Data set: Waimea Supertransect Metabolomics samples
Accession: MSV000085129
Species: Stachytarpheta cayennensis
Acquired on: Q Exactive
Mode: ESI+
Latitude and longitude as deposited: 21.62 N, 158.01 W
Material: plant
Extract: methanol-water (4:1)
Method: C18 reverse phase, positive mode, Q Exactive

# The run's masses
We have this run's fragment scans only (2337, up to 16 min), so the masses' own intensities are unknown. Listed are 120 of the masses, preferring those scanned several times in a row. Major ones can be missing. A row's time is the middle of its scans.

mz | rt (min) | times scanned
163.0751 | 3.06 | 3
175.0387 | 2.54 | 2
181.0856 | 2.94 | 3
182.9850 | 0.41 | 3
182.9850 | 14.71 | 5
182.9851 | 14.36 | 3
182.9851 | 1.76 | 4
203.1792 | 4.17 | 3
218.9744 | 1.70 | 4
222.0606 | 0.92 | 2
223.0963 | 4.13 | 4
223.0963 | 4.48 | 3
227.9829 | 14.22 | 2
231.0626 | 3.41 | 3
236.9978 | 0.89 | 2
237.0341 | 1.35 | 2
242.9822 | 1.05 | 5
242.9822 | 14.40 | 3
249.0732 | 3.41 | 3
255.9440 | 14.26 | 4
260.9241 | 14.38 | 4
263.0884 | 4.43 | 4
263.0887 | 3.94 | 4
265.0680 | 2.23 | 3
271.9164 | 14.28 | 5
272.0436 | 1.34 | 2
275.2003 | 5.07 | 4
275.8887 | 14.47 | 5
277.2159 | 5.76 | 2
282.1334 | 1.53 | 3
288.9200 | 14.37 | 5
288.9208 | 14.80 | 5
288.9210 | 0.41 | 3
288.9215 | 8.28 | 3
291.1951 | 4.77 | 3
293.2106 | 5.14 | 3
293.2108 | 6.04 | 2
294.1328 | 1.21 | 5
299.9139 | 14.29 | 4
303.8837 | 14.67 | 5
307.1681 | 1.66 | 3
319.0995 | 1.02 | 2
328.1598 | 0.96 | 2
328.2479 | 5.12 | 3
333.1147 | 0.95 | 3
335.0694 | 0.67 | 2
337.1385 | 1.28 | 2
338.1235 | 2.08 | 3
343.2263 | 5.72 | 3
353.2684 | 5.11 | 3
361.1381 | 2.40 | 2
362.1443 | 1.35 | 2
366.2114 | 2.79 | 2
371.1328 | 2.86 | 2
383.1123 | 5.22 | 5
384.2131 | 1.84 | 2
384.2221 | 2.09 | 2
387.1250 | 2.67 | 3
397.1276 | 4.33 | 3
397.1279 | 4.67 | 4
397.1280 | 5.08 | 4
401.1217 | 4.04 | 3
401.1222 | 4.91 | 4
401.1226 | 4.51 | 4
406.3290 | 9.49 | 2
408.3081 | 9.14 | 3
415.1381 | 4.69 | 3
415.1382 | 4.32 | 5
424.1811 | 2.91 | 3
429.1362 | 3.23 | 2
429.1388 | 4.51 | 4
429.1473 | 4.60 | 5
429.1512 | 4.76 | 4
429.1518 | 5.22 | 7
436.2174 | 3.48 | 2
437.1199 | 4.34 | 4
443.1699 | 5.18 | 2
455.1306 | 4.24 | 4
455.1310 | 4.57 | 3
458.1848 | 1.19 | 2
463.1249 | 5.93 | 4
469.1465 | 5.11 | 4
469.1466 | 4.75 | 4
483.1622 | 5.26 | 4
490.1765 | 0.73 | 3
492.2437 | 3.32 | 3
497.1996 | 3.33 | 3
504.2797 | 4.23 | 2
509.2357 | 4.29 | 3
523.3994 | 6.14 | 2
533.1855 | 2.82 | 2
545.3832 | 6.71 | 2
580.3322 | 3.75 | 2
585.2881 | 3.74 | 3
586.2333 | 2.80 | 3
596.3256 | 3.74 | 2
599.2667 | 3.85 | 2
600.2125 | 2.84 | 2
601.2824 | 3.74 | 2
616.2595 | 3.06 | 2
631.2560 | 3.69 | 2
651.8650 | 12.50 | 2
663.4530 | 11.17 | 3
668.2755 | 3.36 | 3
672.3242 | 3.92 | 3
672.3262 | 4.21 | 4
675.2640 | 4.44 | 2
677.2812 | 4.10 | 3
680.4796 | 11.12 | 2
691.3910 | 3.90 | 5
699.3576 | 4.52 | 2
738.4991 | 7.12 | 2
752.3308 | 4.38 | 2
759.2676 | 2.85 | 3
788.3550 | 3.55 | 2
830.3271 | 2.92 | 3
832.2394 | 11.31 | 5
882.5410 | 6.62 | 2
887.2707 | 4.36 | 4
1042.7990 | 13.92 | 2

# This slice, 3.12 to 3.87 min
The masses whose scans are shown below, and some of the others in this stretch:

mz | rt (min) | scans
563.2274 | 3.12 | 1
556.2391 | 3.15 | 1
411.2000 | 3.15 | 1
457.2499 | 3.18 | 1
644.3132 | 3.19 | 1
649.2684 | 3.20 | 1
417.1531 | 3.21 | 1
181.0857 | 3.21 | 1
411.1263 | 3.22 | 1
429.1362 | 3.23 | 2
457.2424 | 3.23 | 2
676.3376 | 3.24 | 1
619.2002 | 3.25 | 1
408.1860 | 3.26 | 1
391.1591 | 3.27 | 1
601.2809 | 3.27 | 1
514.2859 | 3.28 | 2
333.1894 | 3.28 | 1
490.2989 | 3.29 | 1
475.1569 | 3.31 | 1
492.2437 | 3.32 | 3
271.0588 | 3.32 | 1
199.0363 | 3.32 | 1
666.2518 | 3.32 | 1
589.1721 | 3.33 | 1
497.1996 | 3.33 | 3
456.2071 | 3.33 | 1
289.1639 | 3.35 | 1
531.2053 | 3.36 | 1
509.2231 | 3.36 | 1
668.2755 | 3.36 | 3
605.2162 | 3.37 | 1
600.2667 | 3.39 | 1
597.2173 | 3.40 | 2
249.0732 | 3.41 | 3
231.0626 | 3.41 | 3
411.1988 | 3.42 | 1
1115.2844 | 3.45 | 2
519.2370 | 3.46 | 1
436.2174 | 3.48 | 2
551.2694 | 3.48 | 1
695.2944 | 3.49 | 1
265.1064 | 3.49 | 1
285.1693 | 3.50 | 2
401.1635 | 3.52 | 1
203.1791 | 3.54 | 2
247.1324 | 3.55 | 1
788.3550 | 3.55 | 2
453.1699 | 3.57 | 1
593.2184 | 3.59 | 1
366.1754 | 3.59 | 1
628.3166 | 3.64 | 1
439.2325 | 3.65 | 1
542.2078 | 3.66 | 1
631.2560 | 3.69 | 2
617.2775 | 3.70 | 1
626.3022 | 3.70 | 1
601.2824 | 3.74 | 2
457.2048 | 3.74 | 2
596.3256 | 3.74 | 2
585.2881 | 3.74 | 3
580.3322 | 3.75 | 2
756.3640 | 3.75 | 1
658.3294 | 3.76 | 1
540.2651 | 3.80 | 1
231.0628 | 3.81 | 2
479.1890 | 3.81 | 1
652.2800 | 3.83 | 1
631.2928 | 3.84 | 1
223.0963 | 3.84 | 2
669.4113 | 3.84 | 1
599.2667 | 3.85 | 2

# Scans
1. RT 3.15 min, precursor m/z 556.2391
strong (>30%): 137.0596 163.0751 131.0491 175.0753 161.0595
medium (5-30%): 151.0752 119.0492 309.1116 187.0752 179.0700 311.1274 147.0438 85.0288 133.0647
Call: Tentatively COc1cc(C(OC2OC(CO)C(O)C(O)C2O)C(CO)Oc2ccc(C=CCO)cc2OC)ccc1O or a related isomer (C26H34O12, [M+NH4]+). Confidence 0.53.
Fragment ions:
m/z 85.0288 C4H5O2+
m/z 119.0492 C8H7O+
m/z 131.0491 C9H7O+
m/z 133.0647 C9H9O+
m/z 137.0596 C8H9O2+
m/z 147.0438 C9H7O2+
m/z 151.0752 C9H11O2+
m/z 161.0595 C10H9O2+
m/z 163.0751 C10H11O2+
m/z 175.0753 C11H11O2+
m/z 179.0700 C10H11O3+
m/z 187.0752 C12H11O2+

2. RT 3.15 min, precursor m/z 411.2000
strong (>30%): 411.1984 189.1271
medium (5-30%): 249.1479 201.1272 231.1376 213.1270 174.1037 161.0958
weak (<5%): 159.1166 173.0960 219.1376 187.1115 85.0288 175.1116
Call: Precursor loses C6H10O5 to 249.1479, C6H12O6 to 231.1376. By mass alone: 161.0958 C11H13O+, 159.1166 C12H15+, 85.0288 C4H5O2+.

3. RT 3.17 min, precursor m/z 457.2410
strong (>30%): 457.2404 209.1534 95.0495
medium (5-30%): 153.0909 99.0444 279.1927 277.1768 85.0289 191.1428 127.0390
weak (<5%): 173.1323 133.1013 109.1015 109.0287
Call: Best ion formula, uncertain: C21H38NaO9+. This scan alone may not settle the call. Confidence 0.57.
Fragment ions:
m/z 85.0289 C4H5O2+
m/z 95.0495 C6H7O+
m/z 99.0444 C5H7O2+
m/z 109.0287 C6H5O2+
m/z 109.1015 C8H13+
m/z 127.0390 C6H7O3+
m/z 133.1013 C10H13+
m/z 153.0909 C9H13O2+
m/z 173.1323 C13H17+
m/z 191.1428 C13H19O+
m/z 209.1534 C13H21O2+
m/z 277.1768 C15H26NaO3+ (loss of C6H12O6)
m/z 279.1927 C15H28NaO3+ (loss of C6H10O6)
m/z 457.2404 precursor

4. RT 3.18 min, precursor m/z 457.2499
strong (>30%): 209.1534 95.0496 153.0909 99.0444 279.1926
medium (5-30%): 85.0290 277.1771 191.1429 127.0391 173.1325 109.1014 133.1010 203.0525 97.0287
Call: By mass alone: 173.1325 C13H17+, 133.1010 C10H13+, 127.0391 C6H7O3+, 109.1014 C8H13+, 99.0444 C5H7O2+, 97.0287 C5H5O2+, 95.0496 C6H7O+.

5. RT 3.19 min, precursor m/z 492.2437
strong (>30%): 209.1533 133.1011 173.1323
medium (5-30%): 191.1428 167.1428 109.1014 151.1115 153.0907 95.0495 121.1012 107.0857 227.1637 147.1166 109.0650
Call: Likely formula C22H34O11 ([M+NH4]+, ion C22H38NO11+). Confidence 0.96.
Fragment ions:
m/z 95.0495 C6H7O+
m/z 107.0857 C8H11+
m/z 109.0650 C7H9O+
m/z 109.1014 C8H13+
m/z 121.1012 C9H13+
m/z 133.1011 C10H13+
m/z 147.1166 C11H15+
m/z 151.1115 C10H15O+
m/z 153.0907 C9H13O2+
m/z 167.1428 C11H19O+
m/z 173.1323 C13H17+
m/z 191.1428 C13H19O+
m/z 209.1533 C13H21O2+
m/z 227.1637 C13H23O3+

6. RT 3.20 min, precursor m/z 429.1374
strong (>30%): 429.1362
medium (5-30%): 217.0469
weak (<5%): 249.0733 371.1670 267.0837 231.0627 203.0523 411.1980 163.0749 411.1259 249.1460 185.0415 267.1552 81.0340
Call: Likely formula C17H26O11 ([M+Na]+, ion C17H26NaO11+). Confidence 0.97.
Fragment ions:
m/z 81.0340 C5H5O+
m/z 163.0749 C10H11O2+
m/z 185.0415 C6H10NaO5+
m/z 203.0523 C6H12NaO6+
m/z 217.0469 C10H10NaO4+
m/z 231.0627 C11H12NaO4+ (loss of C6H14O7)
m/z 249.0733 C11H14NaO5+ (loss of C6H12O6)
m/z 249.1460 C13H22NaO3+ (loss of C4H4O8)
m/z 267.0837 C11H16NaO6+ (loss of C6H10O5)
m/z 411.1259 C17H24NaO10+ (loss of H2O)
m/z 429.1362 precursor
Possible structures for C17H26O11 [M+Na]+ (probability):
Ipolamiide, COC(=O)C1=COC(OC2OC(CO)C(O)C(O)C2O)C2C(C)(O)CCC12O 0.15
Shanzhiside methyl ester, COC(=O)C1=COC(OC2OC(CO)C(O)C(O)C2O)C2C1C(O)CC2(C)O 0.04
COC(=O)C1=COC(OC2OC(CO)C(O)C(O)C2O)C2C(C)C(O)CC12O 0.04
other 0.77

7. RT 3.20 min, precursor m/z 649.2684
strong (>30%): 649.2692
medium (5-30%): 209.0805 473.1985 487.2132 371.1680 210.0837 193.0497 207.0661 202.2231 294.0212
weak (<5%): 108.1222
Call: Likely formula C27H46O16 ([M+Na]+, ion C27H46NaO16+). Another ion of the same compound would help confirm this. Confidence 0.88.
Fragment ions:
m/z 193.0497 C10H9O4+
m/z 207.0661 C11H11O4+
m/z 209.0805 C11H13O4+
m/z 294.0212 C9H10O11+•
m/z 371.1680 C16H28NaO8+
m/z 473.1985 C20H34NaO11+ (loss of C7H12O5)
m/z 649.2692 precursor

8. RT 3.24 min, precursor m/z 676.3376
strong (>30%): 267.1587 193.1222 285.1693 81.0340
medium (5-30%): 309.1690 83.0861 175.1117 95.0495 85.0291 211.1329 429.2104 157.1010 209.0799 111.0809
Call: Candidate ion formulas, none certain: C28H54NO17+ 0.84; C41H46N3O6+ 0.14. If C28H54NO17+: assigned ions: 309.1690 C17H25O5+, 285.1693 C15H25O5+, 267.1587 C15H23O4+, 211.1329 C12H19O3+, 193.1222 C12H17O2+, 175.1117 C12H15O+, 157.1010 C12H13+, 111.0809 C7H11O+, 95.0495 C6H7O+, 85.0291 C4H5O2+, 83.0861 C6H11+, 81.0340 C5H5O+.

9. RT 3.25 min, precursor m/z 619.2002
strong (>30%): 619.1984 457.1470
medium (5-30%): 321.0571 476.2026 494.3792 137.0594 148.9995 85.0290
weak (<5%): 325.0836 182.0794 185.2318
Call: Best ion formula, uncertain: C28H36NaO14+. This scan alone may not settle the call. Confidence 0.63.
Fragment ions:
m/z 85.0290 C4H5O2+
m/z 137.0594 C8H9O2+
m/z 457.1470 C22H26NaO9+ (loss of C6H10O5)
m/z 476.2026 C23H33NaO9+•
m/z 619.1984 precursor

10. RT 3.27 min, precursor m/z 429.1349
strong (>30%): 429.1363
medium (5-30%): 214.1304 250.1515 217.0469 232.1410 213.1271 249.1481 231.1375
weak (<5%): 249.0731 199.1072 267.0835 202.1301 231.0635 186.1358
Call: The ion is C17H26NaO11+. This scan alone may not settle the call.

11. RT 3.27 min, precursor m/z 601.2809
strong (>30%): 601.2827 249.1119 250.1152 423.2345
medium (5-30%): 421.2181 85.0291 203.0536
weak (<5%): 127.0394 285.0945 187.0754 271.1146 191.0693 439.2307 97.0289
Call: Best ion formula, uncertain: C27H46NaO13+. Confidence 0.66.
Fragment ions:
m/z 85.0291 C4H5O2+
m/z 97.0289 C5H5O2+
m/z 127.0394 C6H7O3+
m/z 187.0754 C12H11O2+
m/z 203.0536 C6H12NaO6+
m/z 249.1119 C14H17O4+
m/z 271.1146 C11H20NaO6+
m/z 285.0945 C11H18NaO7+
m/z 423.2345 C21H36NaO7+ (loss of C6H10O6)
m/z 439.2307 C21H36NaO8+ (loss of C6H10O5)
m/z 601.2827 precursor

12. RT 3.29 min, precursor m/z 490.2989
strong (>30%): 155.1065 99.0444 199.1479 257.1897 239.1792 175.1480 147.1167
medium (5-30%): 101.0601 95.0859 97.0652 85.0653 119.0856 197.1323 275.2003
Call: By mass alone: 155.1065 C9H15O2+, 147.1167 C11H15+, 119.0856 C9H11+, 101.0601 C5H9O2+, 99.0444 C5H7O2+, 97.0652 C6H9O+, 95.0859 C7H11+, 85.0653 C5H9O+. Candidate ion formulas, none certain: C28H44NO4S+ 0.42.

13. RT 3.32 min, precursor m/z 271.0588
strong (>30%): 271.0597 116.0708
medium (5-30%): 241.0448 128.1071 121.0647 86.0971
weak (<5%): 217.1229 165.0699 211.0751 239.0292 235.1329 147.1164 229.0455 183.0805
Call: By mass alone: 121.0647 C8H9O+, 116.0708 C5H10NO2+.

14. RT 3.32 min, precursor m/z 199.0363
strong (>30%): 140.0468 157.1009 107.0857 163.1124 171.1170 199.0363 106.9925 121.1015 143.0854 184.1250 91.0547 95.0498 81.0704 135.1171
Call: Best ion formula, uncertain: C10H8NaO3+. May be an in-source fragment. Much of the strong signal is not assigned to this ion.

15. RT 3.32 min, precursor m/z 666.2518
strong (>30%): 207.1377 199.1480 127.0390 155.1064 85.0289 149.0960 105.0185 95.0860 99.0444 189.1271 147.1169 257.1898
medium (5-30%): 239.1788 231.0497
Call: Best ion formula, uncertain: C33H41NNaO12+. Another ion of the same compound would help confirm this. Confidence 0.56.
Fragment ions:
m/z 85.0289 C4H5O2+
m/z 95.0860 C7H11+
m/z 99.0444 C5H7O2+
m/z 105.0185 C3H5O4+
m/z 127.0390 C6H7O3+
m/z 147.1169 C11H15+
m/z 149.0960 C10H13O+
m/z 155.1064 C9H15O2+
m/z 189.1271 C13H17O+
m/z 199.1480 C15H19+
m/z 207.1377 C13H19O2+
m/z 231.0497 C9H11O7+
m/z 239.1788 C18H23+
m/z 257.1898 C18H25O+

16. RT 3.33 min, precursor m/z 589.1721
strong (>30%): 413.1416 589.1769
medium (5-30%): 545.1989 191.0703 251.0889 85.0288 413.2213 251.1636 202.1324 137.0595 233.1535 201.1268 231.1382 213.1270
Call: The ion is C23H34NaO16+. This scan alone may not settle the call. Confidence 0.93.
Fragment ions:
m/z 85.0288 C4H5O2+
m/z 137.0595 C8H9O2+
m/z 191.0703 C11H11O3+
m/z 201.1268 C14H17O+
m/z 213.1270 C15H17O+
m/z 231.1382 C15H19O2+
m/z 233.1535 C15H21O2+
m/z 251.0889 C11H16NaO5+
m/z 251.1636 C15H23O3+
m/z 413.1416 C17H26NaO10+ (loss of C6H8O6)
m/z 589.1769 precursor

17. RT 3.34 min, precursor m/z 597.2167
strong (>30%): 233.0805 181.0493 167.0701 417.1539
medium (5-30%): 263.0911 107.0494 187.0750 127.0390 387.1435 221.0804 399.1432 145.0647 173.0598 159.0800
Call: Tentatively COc1cc(C(=O)C2COC(c3cc(OC)c(OC4OC(CO)C(O)C(O)C4O)c(OC)c3)C2CO)cc(OC)c1O or a related isomer (C28H36O14, [M+H]+). Confidence 0.51.
Fragment ions:
m/z 107.0494 C7H7O+
m/z 127.0390 C6H7O3+
m/z 145.0647 C10H9O+
m/z 159.0800 C11H11O+
m/z 167.0701 C9H11O3+
m/z 173.0598 C11H9O2+
m/z 181.0493 C9H9O4+
m/z 187.0750 C12H11O2+
m/z 221.0804 C12H13O4+
m/z 233.0805 C13H13O4+
m/z 263.0911 C14H15O5+
m/z 387.1435 C21H23O7+
m/z 399.1432 C22H23O7+ (loss of C6H14O7)
m/z 417.1539 C22H25O8+ (loss of C6H12O6)

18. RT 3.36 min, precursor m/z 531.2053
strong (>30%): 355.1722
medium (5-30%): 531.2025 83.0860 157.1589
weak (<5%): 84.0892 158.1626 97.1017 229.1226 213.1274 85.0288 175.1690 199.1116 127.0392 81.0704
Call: By mass alone: 157.1589 C10H21O+, 83.0860 C6H11+.

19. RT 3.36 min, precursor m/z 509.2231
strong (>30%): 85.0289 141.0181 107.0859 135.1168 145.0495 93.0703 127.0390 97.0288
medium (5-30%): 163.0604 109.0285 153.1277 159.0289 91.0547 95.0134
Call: Best ion formula, uncertain: C22H37O13+. Another ion of the same compound would help confirm this. Confidence 0.64.
Fragment ions:
m/z 85.0289 C4H5O2+
m/z 91.0547 C7H7+
m/z 93.0703 C7H9+
m/z 95.0134 C5H3O2+
m/z 97.0288 C5H5O2+
m/z 107.0859 C8H11+
m/z 109.0285 C6H5O2+
m/z 127.0390 C6H7O3+
m/z 135.1168 C10H15+
m/z 141.0181 C6H5O4+
m/z 145.0495 C6H9O4+
m/z 153.1277 C10H17O+
m/z 159.0289 C6H7O5+
m/z 163.0604 C6H11O5+

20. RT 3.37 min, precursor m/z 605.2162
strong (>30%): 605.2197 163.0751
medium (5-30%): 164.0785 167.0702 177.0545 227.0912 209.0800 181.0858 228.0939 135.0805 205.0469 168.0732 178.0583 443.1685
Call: By mass alone: 135.0805 C9H11O+.

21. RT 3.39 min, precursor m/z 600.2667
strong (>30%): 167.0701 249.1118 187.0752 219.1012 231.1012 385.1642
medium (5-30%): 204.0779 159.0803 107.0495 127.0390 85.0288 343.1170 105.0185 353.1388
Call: Likely formula C28H38O13 ([M+NH4]+, ion C28H42NO13+). Confidence 0.80.
Fragment ions:
m/z 85.0288 C4H5O2+
m/z 105.0185 C3H5O4+
m/z 107.0495 C7H7O+
m/z 127.0390 C6H7O3+
m/z 159.0803 C11H11O+
m/z 167.0701 C9H11O3+
m/z 187.0752 C12H11O2+
m/z 204.0779 C12H12O3+•
m/z 219.1012 C13H15O3+
m/z 231.1012 C14H15O3+
m/z 249.1118 C14H17O4+

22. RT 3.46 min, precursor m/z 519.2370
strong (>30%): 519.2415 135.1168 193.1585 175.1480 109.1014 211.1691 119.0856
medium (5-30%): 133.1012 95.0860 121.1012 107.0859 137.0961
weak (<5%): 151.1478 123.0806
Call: Candidate ion formulas, none certain: C31H35O7+ 0.82. If C31H35O7+: fragment formulas: 211.1691 C13H23O2+, 193.1585 C13H21O+, 175.1480 C13H19+, 151.1478 C11H19+, 137.0961 C9H13O+, 135.1168 C10H15+, 133.1012 C10H13+, 123.0806 C8H11O+, 121.1012 C9H13+, 119.0856 C9H11+, 109.1014 C8H13+, 107.0859 C8H11+, 95.0860 C7H11+.

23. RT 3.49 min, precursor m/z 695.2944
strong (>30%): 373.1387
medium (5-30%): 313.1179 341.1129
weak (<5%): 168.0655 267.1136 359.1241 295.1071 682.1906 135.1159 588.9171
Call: Likely formula C35H42N4O11 ([M+H]+, ion C35H43N4O11+). Confidence 0.79.
Fragment ions:
m/z 168.0655 C8H10NO3+
m/z 267.1136 C16H15N2O2+
m/z 313.1179 C17H17N2O4+
m/z 341.1129 C18H17N2O5+
m/z 359.1241 C18H19N2O6+
m/z 373.1387 C19H21N2O6+

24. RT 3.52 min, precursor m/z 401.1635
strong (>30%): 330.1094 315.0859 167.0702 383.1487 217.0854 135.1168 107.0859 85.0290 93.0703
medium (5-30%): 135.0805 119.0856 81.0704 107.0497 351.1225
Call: Best ion formula, uncertain: C18H26NO9+. What was isolated is the M+1 isotope of that ion. Confidence 0.69.

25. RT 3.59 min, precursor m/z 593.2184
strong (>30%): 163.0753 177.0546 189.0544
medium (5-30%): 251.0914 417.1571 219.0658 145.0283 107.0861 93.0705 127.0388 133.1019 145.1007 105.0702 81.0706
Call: By mass alone: 127.0388 C6H7O3+, 105.0702 C8H9+.

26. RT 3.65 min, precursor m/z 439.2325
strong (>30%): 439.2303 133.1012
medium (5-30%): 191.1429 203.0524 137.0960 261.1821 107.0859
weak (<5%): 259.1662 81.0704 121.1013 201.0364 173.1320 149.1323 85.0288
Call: By mass alone: 149.1323 C11H17+, 137.0960 C9H13O+, 133.1012 C10H13+, 121.1013 C9H13+, 107.0859 C8H11+, 85.0288 C4H5O2+, 81.0704 C6H9+.

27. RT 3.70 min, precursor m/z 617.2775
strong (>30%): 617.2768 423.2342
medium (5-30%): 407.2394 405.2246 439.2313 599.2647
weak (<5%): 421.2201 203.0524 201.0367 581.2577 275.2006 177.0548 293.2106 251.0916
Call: Likely formula C27H46O14 ([M+Na]+, ion C27H46NaO14+).

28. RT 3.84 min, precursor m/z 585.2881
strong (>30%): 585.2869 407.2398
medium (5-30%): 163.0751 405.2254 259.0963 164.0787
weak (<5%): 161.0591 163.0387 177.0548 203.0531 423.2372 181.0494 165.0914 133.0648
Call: Likely formula C27H46O12 ([M+Na]+, ion C27H46NaO12+). This scan alone may not settle the call. Confidence 0.90.
Fragment ions:
m/z 133.0648 C9H9O+
m/z 161.0591 C10H9O2+
m/z 163.0387 C9H7O3+
m/z 163.0751 C10H11O2+
m/z 165.0914 C10H13O2+
m/z 177.0548 C10H9O3+
m/z 181.0494 C9H9O4+
m/z 203.0531 C6H12NaO6+
m/z 259.0963 C15H15O4+
m/z 405.2254 C21H34NaO6+ (loss of C6H12O6)
m/z 407.2398 C21H36NaO6+ (loss of C6H10O6)
m/z 423.2372 C23H35O7+
m/z 585.2869 precursor

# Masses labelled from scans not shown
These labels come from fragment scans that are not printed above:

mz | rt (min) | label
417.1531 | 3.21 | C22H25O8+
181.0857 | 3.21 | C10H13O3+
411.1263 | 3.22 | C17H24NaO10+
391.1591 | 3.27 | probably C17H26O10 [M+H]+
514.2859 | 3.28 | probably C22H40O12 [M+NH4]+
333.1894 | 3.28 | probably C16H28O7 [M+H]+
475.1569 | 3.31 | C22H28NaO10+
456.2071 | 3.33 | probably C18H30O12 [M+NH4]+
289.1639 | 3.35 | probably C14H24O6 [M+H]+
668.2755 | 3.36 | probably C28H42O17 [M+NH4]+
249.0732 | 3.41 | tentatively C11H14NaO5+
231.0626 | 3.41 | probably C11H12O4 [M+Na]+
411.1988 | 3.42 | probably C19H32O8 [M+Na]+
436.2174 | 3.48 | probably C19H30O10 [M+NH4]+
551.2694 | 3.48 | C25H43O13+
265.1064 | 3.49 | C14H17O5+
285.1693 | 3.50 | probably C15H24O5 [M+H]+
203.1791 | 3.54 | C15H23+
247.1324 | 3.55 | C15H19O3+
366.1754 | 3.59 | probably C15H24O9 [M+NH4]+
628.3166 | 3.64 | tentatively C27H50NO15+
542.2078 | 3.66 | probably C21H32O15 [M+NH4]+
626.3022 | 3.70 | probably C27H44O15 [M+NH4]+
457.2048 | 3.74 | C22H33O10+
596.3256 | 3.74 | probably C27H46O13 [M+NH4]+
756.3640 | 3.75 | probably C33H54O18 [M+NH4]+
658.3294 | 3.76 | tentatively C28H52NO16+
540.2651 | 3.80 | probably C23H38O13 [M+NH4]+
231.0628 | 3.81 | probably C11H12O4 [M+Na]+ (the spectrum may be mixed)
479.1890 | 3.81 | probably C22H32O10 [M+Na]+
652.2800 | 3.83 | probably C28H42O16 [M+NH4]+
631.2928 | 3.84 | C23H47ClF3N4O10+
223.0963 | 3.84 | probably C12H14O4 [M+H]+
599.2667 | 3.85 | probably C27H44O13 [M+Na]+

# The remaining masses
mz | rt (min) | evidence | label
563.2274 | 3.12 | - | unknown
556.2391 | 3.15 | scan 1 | tentatively COc1cc(C(OC2OC(CO)C(O)C(O)C2O)C(CO)Oc2ccc(C=CCO)cc2OC)ccc1O or an isomer, C26H34O12 [M+NH4]+
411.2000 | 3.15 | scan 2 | unknown
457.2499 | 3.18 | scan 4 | unknown
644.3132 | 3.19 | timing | probably [M+NH4]+ of the molecule that gives 649.2684 (C27H46O16)
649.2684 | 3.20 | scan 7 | probably C27H46O16 [M+Na]+
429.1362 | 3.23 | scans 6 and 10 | probably C17H26O11 [M+Na]+
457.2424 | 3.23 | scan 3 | tentatively C21H38NaO9+
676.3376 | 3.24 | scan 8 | unknown
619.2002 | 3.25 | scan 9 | tentatively C28H36NaO14+
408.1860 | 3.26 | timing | probably [M+NH4]+ of the molecule that gives 391.1591 (C17H26O10)
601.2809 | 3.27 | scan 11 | tentatively C27H46NaO13+
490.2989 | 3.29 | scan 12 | unknown
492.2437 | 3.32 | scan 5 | probably C22H34O11 [M+NH4]+
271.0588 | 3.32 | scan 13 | unknown
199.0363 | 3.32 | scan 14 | tentatively C10H8NaO3+ (the spectrum may be mixed)
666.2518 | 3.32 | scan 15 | tentatively C33H41NNaO12+
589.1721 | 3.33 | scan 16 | probably C23H34NaO16+
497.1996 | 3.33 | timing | probably [M+Na]+ of the molecule that gives 492.2437 (C22H34O11)
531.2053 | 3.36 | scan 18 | unknown
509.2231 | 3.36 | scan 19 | tentatively C22H37O13+
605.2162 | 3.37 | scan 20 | unknown
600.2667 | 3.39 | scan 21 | probably C28H38O13 [M+NH4]+
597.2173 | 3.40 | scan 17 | tentatively COc1cc(C(=O)C2COC(c3cc(OC)c(OC4OC(CO)C(O)C(O)C4O)c(OC)c3)C2CO)cc(OC)c1O or an isomer, C28H36O14 [M+H]+
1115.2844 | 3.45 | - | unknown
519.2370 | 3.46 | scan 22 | unknown
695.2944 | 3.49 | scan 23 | probably C35H42N4O11 [M+H]+
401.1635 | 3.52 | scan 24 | perhaps an isotope peak of C18H26NO9+
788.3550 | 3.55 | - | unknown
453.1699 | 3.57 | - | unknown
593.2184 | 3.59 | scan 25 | unknown
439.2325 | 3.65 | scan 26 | unknown
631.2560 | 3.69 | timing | probably [M+Na]+ of the molecule that gives 626.3022 (C27H44O15)
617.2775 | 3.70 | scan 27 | probably C27H46O14 [M+Na]+
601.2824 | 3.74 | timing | probably [M+Na]+ of the molecule that gives 596.3256 (C27H46O13)
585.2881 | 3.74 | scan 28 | probably C27H46O12 [M+Na]+
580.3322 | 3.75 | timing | probably [M+NH4]+ of the molecule that gives 585.2881 (C27H46O12)
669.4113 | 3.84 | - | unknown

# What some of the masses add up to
- At 3.20 min, 2 masses probably come from one molecule, C27H46O16: 649.2684 [M+Na]+ and 644.3132 [M+NH4]+.
- At 3.27 min, 2 masses probably come from one molecule, C17H26O10: 391.1591 [M+H]+ and 408.1860 [M+NH4]+.
- At 3.32 min, 2 masses probably come from one molecule, C22H34O11: 492.2437 [M+NH4]+ and 497.1996 [M+Na]+.
- At 3.70 min, 2 masses probably come from one molecule, C27H44O15: 626.3022 [M+NH4]+ and 631.2560 [M+Na]+.
- At 3.74 min, 2 masses probably come from one molecule, C27H46O13: 596.3256 [M+NH4]+ and 601.2824 [M+Na]+.
- At 3.74 min, 2 masses probably come from one molecule, C27H46O12: 585.2881 [M+Na]+ and 580.3322 [M+NH4]+.